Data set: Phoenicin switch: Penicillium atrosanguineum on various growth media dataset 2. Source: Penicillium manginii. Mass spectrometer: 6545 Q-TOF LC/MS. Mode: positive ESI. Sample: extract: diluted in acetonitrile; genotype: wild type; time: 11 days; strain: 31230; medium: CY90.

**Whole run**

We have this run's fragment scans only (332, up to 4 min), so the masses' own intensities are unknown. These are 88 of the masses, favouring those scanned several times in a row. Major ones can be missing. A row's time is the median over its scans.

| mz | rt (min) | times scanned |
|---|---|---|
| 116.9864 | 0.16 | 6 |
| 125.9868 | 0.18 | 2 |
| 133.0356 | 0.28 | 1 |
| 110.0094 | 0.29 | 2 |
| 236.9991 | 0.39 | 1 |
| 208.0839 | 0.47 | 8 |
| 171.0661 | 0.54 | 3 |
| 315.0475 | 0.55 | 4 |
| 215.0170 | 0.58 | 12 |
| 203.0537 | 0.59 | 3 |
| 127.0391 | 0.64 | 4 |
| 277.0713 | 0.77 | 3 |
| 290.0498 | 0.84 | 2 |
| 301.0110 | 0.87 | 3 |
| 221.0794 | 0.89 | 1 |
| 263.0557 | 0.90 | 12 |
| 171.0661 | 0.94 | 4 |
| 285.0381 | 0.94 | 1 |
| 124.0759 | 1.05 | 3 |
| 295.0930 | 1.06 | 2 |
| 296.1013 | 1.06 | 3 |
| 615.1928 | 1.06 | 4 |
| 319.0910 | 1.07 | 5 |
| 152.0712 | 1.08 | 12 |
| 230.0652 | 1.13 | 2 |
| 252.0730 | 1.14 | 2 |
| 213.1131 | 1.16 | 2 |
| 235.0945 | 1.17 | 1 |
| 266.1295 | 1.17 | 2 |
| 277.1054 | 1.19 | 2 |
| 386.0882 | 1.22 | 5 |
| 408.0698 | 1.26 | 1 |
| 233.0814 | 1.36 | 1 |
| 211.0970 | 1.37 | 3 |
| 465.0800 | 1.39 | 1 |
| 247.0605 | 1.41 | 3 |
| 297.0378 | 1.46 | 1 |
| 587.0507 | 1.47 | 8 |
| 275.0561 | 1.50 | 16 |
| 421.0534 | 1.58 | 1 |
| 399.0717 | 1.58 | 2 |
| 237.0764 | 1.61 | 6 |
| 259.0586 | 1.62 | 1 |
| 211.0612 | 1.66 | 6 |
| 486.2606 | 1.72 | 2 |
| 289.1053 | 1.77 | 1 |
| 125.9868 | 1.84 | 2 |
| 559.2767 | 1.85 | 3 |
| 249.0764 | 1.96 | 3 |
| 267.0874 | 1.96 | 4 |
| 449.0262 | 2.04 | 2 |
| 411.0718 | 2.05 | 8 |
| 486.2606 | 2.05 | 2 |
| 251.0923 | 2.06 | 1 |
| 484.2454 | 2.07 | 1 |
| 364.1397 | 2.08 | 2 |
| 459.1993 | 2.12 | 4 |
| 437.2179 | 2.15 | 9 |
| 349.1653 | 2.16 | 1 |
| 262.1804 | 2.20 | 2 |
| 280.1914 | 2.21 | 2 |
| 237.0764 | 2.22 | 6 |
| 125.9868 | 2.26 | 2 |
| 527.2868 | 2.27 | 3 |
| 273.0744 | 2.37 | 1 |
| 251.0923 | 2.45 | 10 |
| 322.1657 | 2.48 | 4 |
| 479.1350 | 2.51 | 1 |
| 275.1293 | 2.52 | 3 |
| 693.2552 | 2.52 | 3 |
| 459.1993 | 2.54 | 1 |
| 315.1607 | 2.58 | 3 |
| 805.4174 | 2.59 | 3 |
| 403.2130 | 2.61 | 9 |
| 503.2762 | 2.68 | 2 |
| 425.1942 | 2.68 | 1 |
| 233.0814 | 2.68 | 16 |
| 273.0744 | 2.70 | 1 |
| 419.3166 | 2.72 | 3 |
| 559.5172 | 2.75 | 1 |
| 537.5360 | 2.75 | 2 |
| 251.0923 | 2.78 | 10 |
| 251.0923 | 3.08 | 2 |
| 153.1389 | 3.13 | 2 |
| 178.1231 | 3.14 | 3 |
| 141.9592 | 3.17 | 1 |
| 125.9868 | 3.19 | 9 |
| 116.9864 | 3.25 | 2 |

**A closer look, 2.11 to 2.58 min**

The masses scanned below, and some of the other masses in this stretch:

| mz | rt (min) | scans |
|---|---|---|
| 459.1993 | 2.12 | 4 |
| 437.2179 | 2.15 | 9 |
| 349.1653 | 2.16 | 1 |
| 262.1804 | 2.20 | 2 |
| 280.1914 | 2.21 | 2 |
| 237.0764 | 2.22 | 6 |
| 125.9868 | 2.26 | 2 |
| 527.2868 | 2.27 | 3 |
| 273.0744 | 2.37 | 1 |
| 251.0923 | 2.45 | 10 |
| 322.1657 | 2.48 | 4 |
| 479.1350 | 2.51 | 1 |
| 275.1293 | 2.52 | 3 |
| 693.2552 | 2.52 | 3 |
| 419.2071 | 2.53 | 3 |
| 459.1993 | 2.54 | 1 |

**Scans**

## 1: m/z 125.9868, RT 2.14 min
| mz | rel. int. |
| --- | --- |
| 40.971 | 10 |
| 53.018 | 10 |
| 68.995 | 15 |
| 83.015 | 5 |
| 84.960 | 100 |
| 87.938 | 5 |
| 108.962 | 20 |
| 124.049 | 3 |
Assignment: Likely inorganic or metal-containing ion. A better scan would help confirm this. (p = 0.71)

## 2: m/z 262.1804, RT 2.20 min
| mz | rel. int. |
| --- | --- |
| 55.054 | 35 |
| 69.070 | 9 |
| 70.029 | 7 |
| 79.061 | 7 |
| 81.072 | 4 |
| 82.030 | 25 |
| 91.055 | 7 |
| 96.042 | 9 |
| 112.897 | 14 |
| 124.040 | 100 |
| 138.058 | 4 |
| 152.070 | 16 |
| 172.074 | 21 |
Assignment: Ion C16H24NO2+, likely [M+H]+ of C16H23NO2; structure open. (p = 0.94).
Candidates for C16H23NO2 [M+H]+, with the chance of each:
  deoxy-PF1140, CC1CC(C)C2c3c(ccnc3O)OC(C)C2(C)C1 29%
  C=CC1(C)CC(C)CC(C)C1c1c(O)cc[nH]c1=O 19%
  Hypocrellutin B, CC1CC(C)C2c3c(cc[nH]c3=O)OC(C)(C1)C2C 14%
  Hypocrellutin C, CC1CC(C)C2c3c(O)ccnc3OC(C)(C1)C2C 9%
  something else 29%

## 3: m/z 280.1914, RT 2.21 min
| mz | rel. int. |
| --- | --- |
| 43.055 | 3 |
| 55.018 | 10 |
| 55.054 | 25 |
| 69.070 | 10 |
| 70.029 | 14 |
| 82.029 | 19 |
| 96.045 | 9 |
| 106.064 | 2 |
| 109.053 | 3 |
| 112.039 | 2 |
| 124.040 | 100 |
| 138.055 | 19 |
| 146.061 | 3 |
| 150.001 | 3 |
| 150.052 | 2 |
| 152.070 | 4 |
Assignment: Ion C16H26NO3+, likely [M+H]+ of C16H25NO3; structure open. (p = 0.95).
Candidates for C16H25NO3 [M+H]+, with the chance of each:
  deoxyakanthomycin, CC1CC(C)C(c2c(O)ccnc2O)C(C)C(C)(O)C1 21%
  something else 79%

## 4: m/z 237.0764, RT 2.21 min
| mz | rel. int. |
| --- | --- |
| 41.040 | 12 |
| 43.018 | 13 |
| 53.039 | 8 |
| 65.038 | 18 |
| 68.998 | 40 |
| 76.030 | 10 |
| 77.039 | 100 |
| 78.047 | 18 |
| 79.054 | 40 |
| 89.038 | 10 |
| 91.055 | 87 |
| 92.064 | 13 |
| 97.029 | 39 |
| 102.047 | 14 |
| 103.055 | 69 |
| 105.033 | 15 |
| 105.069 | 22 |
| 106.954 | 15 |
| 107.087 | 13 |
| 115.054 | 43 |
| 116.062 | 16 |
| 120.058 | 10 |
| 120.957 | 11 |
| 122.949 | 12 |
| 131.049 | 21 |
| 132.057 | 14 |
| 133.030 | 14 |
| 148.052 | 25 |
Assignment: Ion C12H13O5+, likely [M+H]+ of C12H12O5; structure open. (p = 0.94)

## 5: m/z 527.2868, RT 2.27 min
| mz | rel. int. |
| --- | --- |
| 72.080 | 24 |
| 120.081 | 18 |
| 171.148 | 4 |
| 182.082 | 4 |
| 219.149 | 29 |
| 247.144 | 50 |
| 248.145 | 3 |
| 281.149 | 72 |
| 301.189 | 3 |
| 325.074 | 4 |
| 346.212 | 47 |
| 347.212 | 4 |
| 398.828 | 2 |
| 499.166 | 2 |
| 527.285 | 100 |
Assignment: [M+H]+ of C28H38N4O6; probably Bilaid B, CC(C)C(NC(=O)C(N)Cc1ccccc1)C(=O)NC(C(=O)NC(Cc1ccc(O)cc1)C(=O)O)C(C)C or a near isomer. (p = 0.74) Class: Carboxylic acids and derivatives.

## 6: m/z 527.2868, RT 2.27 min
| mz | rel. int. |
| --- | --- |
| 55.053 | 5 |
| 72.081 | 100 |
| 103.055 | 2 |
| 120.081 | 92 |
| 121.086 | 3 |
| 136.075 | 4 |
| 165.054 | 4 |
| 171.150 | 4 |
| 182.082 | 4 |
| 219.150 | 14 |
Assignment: Tentatively Val-Phe-Val-Tyr, CC(C)C(N)C(=O)NC(Cc1ccccc1)C(=O)NC(C(=O)NC(Cc1ccc(O)cc1)C(=O)O)C(C)C or a related isomer (C28H38N4O6, [M+H]+). (p = 0.52)

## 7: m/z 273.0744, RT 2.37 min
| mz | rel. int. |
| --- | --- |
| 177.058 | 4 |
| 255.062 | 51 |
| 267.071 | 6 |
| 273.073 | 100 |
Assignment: [M+Na]+ of C13H14O5; best candidate, uncertain: Citrinin, CC1=c2c(C)c(O)c(C(=O)O)c(O)c2=COC1C. Another ion of the same compound would help confirm this. (p = 0.69)

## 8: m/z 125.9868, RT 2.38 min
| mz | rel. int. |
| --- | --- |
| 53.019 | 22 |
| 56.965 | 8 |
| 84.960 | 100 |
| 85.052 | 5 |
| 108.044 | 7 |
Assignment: Likely calcium adduct ion: CaC3H4NO2+. (p = 0.65)

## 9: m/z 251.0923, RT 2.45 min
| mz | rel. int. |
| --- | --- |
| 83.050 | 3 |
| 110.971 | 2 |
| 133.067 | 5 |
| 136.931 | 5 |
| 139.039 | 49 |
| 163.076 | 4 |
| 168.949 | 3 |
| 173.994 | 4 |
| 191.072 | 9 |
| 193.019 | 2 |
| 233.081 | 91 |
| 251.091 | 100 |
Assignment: Appears at about the same time as scan 7, and the two masses fit one molecule, C13H14O5, as [M+Na]+ there and [M+H]+ here. [M+H]+ of C13H14O5, probably Citrinin, CC1=C2C(=COC(C)C2C)C(=O)C(C(=O)O)=C1O. (p = 0.75).
Candidates for C13H14O5 [M+H]+, with the chance of each:
  Citrinin, CC1=C2C(=COC(C)C2C)C(=O)C(C(=O)O)=C1O 75%
  CC1=CC(=O)CC(Cc2cc(C)c(C(=O)O)o2)O1 4%
  something else 21%

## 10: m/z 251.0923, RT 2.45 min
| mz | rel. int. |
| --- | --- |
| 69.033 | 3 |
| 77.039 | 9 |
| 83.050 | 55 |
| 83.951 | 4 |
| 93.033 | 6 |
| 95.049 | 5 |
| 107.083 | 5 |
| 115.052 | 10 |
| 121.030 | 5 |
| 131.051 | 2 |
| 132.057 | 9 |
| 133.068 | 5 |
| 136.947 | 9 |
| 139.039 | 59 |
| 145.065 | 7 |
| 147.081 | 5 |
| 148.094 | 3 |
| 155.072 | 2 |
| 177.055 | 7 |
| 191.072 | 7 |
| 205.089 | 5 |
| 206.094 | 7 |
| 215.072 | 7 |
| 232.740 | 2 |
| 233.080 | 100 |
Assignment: Appears at about the same time as scan 7, and together they fit one molecule, C13H14O5, as [M+Na]+ there and [M+H]+ here. [M+H]+ of C13H14O5, probably Citrinin, CC1=C2C(=COC(C)C2C)C(=O)C(C(=O)O)=C1O. (p = 0.72).
Candidates for C13H14O5 [M+H]+, with the chance of each:
  Citrinin, CC1=C2C(=COC(C)C2C)C(=O)C(C(=O)O)=C1O 72%
  CC1=CC(=O)CC(Cc2cc(C)c(C(=O)O)o2)O1 4%
  something else 24%

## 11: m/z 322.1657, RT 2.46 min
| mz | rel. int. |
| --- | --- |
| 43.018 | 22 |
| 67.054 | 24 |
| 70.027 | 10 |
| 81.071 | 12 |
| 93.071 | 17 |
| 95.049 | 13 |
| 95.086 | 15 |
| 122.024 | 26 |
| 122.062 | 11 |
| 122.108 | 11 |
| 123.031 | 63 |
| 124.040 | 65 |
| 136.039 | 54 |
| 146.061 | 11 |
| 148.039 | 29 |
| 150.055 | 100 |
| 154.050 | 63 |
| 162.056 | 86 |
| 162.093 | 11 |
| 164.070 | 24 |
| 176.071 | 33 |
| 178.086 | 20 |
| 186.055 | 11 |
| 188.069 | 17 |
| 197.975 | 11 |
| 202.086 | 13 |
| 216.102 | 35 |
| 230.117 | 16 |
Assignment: Ion formula probably C17H24NO5+. A better scan would help confirm this. (p = 0.74)

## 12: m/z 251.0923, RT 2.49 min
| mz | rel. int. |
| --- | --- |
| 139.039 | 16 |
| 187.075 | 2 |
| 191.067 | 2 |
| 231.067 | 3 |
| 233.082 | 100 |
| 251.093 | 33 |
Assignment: Comes out with scan 7, and the two masses fit one molecule, C13H14O5, as [M+Na]+ there and [M+H]+ here. [M+H]+ of C13H14O5, probably Citrinin, CC1=C2C(=COC(C)C2C)C(=O)C(C(=O)O)=C1O. (p = 0.75).
Candidates for C13H14O5 [M+H]+, with the chance of each:
  Citrinin, CC1=C2C(=COC(C)C2C)C(=O)C(C(=O)O)=C1O 75%
  CC1=CC(=O)CC(Cc2cc(C)c(C(=O)O)o2)O1 4%
  something else 21%

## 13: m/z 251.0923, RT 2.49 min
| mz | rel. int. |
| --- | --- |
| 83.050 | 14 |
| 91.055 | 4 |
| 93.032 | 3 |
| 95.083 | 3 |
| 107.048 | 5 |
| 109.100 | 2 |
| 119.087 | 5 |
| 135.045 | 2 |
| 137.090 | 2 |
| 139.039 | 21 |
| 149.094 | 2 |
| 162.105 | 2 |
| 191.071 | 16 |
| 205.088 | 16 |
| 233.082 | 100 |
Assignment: Elutes with scan 7, and together they fit one molecule, C13H14O5, as [M+Na]+ there and [M+H]+ here. [M+H]+ of C13H14O5, probably Citrinin, CC1=C2C(=COC(C)C2C)C(=O)C(C(=O)O)=C1O. (p = 0.74).
Candidates for C13H14O5 [M+H]+, with the chance of each:
  Citrinin, CC1=C2C(=COC(C)C2C)C(=O)C(C(=O)O)=C1O 74%
  CC1=CC(=O)CC(Cc2cc(C)c(C(=O)O)o2)O1 4%
  something else 22%

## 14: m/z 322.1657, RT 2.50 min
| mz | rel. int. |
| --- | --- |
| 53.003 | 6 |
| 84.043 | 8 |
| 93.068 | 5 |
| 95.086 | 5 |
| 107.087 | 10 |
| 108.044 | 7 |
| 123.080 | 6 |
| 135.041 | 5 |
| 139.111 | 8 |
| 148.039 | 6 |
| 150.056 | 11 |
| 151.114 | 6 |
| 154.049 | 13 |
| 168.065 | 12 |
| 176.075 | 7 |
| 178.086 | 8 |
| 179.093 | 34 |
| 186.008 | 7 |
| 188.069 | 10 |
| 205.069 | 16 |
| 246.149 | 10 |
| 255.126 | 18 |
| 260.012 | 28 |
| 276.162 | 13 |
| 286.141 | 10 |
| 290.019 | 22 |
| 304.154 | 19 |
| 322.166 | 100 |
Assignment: Ion formula probably C17H24NO5+. (p = 0.57)

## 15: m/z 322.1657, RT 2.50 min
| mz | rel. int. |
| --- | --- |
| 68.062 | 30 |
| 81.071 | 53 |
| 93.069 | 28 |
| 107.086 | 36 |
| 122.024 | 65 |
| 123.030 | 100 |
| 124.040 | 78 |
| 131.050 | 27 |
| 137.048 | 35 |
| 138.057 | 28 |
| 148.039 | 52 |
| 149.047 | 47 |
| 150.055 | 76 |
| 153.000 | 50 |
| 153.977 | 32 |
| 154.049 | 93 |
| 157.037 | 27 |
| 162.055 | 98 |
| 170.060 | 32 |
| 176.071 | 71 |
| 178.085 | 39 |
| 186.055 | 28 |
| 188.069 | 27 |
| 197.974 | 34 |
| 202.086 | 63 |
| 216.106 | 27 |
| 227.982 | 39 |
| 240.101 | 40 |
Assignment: Ion formula probably C17H24NO5+. A better scan would help confirm this. (p = 0.71)

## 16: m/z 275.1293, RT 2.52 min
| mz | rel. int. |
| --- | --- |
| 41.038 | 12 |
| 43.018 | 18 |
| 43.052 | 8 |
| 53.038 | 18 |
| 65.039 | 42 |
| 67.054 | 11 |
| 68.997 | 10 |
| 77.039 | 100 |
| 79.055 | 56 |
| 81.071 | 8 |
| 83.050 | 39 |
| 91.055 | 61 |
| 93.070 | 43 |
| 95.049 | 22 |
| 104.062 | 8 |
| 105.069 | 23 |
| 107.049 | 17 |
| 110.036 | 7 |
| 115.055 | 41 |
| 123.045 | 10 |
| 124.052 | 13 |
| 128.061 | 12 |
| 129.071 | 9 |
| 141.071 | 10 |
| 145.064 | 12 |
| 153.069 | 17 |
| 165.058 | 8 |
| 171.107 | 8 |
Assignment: Ion C16H19O4+, likely [M+H]+ of C16H18O4; structure open. (p = 0.79)

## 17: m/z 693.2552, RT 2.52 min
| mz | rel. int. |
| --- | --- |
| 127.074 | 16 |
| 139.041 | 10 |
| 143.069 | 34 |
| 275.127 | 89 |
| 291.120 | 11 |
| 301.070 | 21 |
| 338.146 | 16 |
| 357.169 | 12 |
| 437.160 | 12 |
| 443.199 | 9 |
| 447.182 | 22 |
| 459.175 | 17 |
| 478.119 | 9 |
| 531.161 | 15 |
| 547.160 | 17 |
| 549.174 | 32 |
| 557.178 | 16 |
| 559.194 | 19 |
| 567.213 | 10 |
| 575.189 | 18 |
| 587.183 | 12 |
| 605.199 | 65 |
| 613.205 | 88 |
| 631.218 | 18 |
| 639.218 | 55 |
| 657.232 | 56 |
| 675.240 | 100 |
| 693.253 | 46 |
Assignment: Tentative formulas, best first: C37H41O13+ 0.13. Losses from the precursor: H2O to 675.240, 2 H2O to 657.232, 3 H2O to 639.218.

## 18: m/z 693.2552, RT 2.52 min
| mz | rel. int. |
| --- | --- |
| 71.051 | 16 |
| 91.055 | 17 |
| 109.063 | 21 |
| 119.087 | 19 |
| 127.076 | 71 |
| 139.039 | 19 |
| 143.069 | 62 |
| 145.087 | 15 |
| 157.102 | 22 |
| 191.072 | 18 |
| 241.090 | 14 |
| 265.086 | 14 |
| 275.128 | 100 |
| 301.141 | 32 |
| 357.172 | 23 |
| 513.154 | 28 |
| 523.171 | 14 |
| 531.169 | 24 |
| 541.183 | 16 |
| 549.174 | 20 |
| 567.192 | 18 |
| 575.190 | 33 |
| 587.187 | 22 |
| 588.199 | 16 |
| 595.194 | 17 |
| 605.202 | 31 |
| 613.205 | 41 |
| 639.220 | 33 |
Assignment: Tentative formulas, best first: C30H45O18+ 0.34; C25H45N2O20+ 0.19. Losses from the precursor: 3 H2O to 639.220.

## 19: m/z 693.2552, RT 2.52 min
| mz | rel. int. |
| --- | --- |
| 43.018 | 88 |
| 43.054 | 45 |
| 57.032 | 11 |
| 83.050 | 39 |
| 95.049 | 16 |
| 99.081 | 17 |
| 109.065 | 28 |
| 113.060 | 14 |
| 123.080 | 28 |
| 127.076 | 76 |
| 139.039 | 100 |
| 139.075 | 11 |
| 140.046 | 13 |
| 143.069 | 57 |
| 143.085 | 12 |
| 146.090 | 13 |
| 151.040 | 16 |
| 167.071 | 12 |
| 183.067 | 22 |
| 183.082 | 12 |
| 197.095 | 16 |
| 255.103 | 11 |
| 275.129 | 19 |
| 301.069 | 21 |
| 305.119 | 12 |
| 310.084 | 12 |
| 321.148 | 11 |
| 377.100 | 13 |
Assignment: Tentative formulas, best first: C30H45O18+ 0.32; C37H41O13+ 0.13. Small ions: 146.090 C5H12N3O2+, 57.032 C3H5O+, 43.054 C3H7+, 43.018 C2H3O+.

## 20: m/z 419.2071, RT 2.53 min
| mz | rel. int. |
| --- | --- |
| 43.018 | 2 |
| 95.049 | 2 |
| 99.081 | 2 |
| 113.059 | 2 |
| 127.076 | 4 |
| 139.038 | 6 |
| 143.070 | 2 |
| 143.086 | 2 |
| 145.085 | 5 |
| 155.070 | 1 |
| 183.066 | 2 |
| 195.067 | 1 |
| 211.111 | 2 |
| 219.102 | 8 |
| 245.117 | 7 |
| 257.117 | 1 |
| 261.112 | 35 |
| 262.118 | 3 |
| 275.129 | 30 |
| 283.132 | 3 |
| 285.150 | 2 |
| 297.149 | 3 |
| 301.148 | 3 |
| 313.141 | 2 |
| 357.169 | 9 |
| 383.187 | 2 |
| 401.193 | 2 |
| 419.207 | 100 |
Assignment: Ion C23H31O7+, likely [M+H]+ of C23H30O7; structure open. (p = 0.75).
Candidates for C23H30O7 [M+H]+, with the chance of each:
  10Z-isocitreoviridinol, COc1cc(=O)oc(C=CC=CC=CC2(C)OC3(C)C(C)OC(C)(C2O)C3O)c1C 38%
  COc1cc(=O)oc(C=CC=CC=CC(C)(O)C2OC3(C)C(C)OC2(C)C3O)c1C 6%
  something else 56%

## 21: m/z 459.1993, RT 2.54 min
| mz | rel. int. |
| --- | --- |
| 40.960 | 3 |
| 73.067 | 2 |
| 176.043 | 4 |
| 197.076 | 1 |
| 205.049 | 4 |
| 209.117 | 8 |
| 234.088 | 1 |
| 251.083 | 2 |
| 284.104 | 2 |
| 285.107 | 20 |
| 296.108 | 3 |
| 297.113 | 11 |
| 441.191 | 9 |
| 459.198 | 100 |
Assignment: Tentative formulas, best first: C20H31N2O10+ 0.08. Losses from the precursor: H2O to 441.191.

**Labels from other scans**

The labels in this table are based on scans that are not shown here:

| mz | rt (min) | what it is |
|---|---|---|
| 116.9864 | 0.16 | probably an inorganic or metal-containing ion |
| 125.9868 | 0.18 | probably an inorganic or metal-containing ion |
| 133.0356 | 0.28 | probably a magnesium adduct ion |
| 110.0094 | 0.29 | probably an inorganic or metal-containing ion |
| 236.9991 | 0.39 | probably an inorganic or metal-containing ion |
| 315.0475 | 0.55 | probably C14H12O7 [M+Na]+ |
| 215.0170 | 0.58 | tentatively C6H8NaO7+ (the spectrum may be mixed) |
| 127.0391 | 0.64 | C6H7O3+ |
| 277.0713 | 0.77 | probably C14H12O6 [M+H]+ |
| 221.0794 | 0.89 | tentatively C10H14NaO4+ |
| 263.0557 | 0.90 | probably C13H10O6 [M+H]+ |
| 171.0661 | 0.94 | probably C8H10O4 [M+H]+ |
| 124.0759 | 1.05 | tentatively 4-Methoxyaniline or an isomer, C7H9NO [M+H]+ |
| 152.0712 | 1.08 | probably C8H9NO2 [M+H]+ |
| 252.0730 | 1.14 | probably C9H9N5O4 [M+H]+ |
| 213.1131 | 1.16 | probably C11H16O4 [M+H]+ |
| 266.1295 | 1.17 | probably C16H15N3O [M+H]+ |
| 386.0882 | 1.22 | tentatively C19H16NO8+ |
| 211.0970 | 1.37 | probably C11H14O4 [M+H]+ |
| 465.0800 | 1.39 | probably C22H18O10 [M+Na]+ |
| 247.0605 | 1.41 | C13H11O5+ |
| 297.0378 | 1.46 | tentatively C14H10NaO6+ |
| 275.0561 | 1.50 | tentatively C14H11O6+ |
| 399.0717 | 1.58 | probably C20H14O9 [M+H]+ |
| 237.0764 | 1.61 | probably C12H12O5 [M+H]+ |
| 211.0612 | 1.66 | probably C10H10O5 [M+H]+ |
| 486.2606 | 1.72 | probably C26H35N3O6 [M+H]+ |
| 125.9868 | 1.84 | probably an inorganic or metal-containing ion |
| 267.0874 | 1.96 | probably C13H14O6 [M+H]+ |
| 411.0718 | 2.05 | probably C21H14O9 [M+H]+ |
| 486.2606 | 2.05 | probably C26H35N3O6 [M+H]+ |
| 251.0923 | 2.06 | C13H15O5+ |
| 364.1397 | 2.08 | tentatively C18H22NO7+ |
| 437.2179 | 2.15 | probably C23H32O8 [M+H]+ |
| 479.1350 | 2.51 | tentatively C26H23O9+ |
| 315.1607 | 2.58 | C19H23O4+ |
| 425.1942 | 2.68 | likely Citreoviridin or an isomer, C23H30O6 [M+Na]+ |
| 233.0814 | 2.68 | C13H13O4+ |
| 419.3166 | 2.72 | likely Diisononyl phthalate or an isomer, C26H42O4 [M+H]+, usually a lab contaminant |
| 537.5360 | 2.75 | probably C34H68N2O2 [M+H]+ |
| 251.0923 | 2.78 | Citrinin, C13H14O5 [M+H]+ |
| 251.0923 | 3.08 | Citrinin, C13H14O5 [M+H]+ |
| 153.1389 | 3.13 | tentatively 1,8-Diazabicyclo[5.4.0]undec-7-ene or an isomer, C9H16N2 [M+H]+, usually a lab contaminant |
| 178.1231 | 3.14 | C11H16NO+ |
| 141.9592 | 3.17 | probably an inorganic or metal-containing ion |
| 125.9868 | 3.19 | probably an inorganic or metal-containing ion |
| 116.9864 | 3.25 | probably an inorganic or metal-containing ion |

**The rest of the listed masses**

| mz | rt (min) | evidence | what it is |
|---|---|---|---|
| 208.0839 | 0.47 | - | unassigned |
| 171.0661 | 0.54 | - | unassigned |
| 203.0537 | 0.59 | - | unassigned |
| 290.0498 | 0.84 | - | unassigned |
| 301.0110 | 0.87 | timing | probably [M+K]+ of the molecule that gives 263.0557 (C13H10O6) |
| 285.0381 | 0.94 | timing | probably [M+Na]+ of the molecule that gives 263.0557 (C13H10O6) |
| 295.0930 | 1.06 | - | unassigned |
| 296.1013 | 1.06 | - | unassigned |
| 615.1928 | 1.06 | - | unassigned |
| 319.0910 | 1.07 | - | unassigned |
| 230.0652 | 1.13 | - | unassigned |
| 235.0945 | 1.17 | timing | probably [M+Na]+ of the molecule that gives 213.1131 (C11H16O4) |
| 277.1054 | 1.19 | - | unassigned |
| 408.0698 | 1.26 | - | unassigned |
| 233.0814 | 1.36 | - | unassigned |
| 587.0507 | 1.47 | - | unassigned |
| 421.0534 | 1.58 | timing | probably [M+Na]+ of the molecule that gives 399.0717 (C20H14O9) |
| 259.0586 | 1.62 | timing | probably [M+Na]+ of the molecule that gives 237.0764 (C12H12O5) |
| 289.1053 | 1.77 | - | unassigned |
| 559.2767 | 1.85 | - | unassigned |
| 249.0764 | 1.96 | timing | probably [M+H-H2O]+ of the molecule that gives 267.0874 (C13H14O6) |
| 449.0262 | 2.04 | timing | probably [M+K]+ of the molecule that gives 411.0718 (C21H14O9) |
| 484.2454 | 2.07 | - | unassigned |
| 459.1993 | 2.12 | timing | probably [M+Na]+ of the molecule that gives 437.2179 (C23H32O8) |
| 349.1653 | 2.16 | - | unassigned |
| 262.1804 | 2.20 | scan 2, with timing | probably [M+H-H2O]+ of the molecule that gives 280.1914 (C16H25NO3) |
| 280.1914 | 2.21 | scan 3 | probably C16H25NO3 [M+H]+ |
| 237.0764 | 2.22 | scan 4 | probably C12H12O5 [M+H]+ |
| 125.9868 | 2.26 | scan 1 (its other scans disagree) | probably an inorganic or metal-containing ion |
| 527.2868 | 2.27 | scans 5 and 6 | likely Bilaid B or an isomer, C28H38N4O6 [M+H]+ |
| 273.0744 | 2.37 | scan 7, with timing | probably [M+Na]+ of the molecule that gives 251.0923 (likely Citrinin) |
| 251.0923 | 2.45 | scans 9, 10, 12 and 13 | likely Citrinin, C13H14O5 [M+H]+ |
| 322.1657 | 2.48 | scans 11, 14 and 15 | tentatively C17H24NO5+ |
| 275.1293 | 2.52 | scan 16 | probably C16H18O4 [M+H]+ |
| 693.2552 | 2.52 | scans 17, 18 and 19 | unassigned |
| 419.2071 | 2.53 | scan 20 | probably C23H30O7 [M+H]+ |
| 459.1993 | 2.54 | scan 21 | unassigned |
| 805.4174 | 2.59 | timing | probably [2M+H]+ of the molecule that gives 425.1942 (likely Citreoviridin or an isomer) |
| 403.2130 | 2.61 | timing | probably [M+H]+ of the molecule that gives 425.1942 (likely Citreoviridin or an isomer) |
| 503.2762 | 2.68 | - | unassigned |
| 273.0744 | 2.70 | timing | probably [M+Na]+ of the molecule that gives 251.0923 (Citrinin) |
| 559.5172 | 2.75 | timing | probably [M+Na]+ of the molecule that gives 537.5360 (C34H68N2O2) |

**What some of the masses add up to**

- At 0.90 min, 3 masses probably come from one molecule, C13H10O6: 263.0557 [M+H]+, 285.0381 [M+Na]+ and 301.0110 [M+K]+.
- At 1.16 min, 2 masses probably come from one molecule, C11H16O4: 213.1131 [M+H]+ and 235.0945 [M+Na]+.
- At 1.58 min, 2 masses probably come from one molecule, C20H14O9: 399.0717 [M+H]+ and 421.0534 [M+Na]+.
- At 1.61 min, 2 masses probably come from one molecule, C12H12O5: 237.0764 [M+H]+ and 259.0586 [M+Na]+.
- At 1.96 min, 2 masses probably come from one molecule, C13H14O6: 267.0874 [M+H]+ and 249.0764 [M+H-H2O]+.
- At 2.05 min, 2 masses probably come from one molecule, C21H14O9: 411.0718 [M+H]+ and 449.0262 [M+K]+.
- At 2.15 min, 2 masses probably come from one molecule, C23H32O8: 437.2179 [M+H]+ and 459.1993 [M+Na]+.
- At 2.21 min, 2 masses probably come from one molecule, C16H25NO3: 280.1914 [M+H]+ and 262.1804 [M+H-H2O]+.
- At 2.45 min, 2 masses probably come from one molecule, likely Citrinin (C13H14O5): 251.0923 [M+H]+ and 273.0744 [M+Na]+.
- At 2.68 min, 3 masses probably come from one molecule, likely Citreoviridin or an isomer (C23H30O6): 425.1942 [M+Na]+, 403.2130 [M+H]+ and 805.4174 [2M+H]+.
- At 2.75 min, 2 masses probably come from one molecule, C34H68N2O2: 537.5360 [M+H]+ and 559.5172 [M+Na]+.
- At 2.78 min, 2 masses probably come from one molecule, Citrinin (C13H14O5): 251.0923 [M+H]+ and 273.0744 [M+Na]+.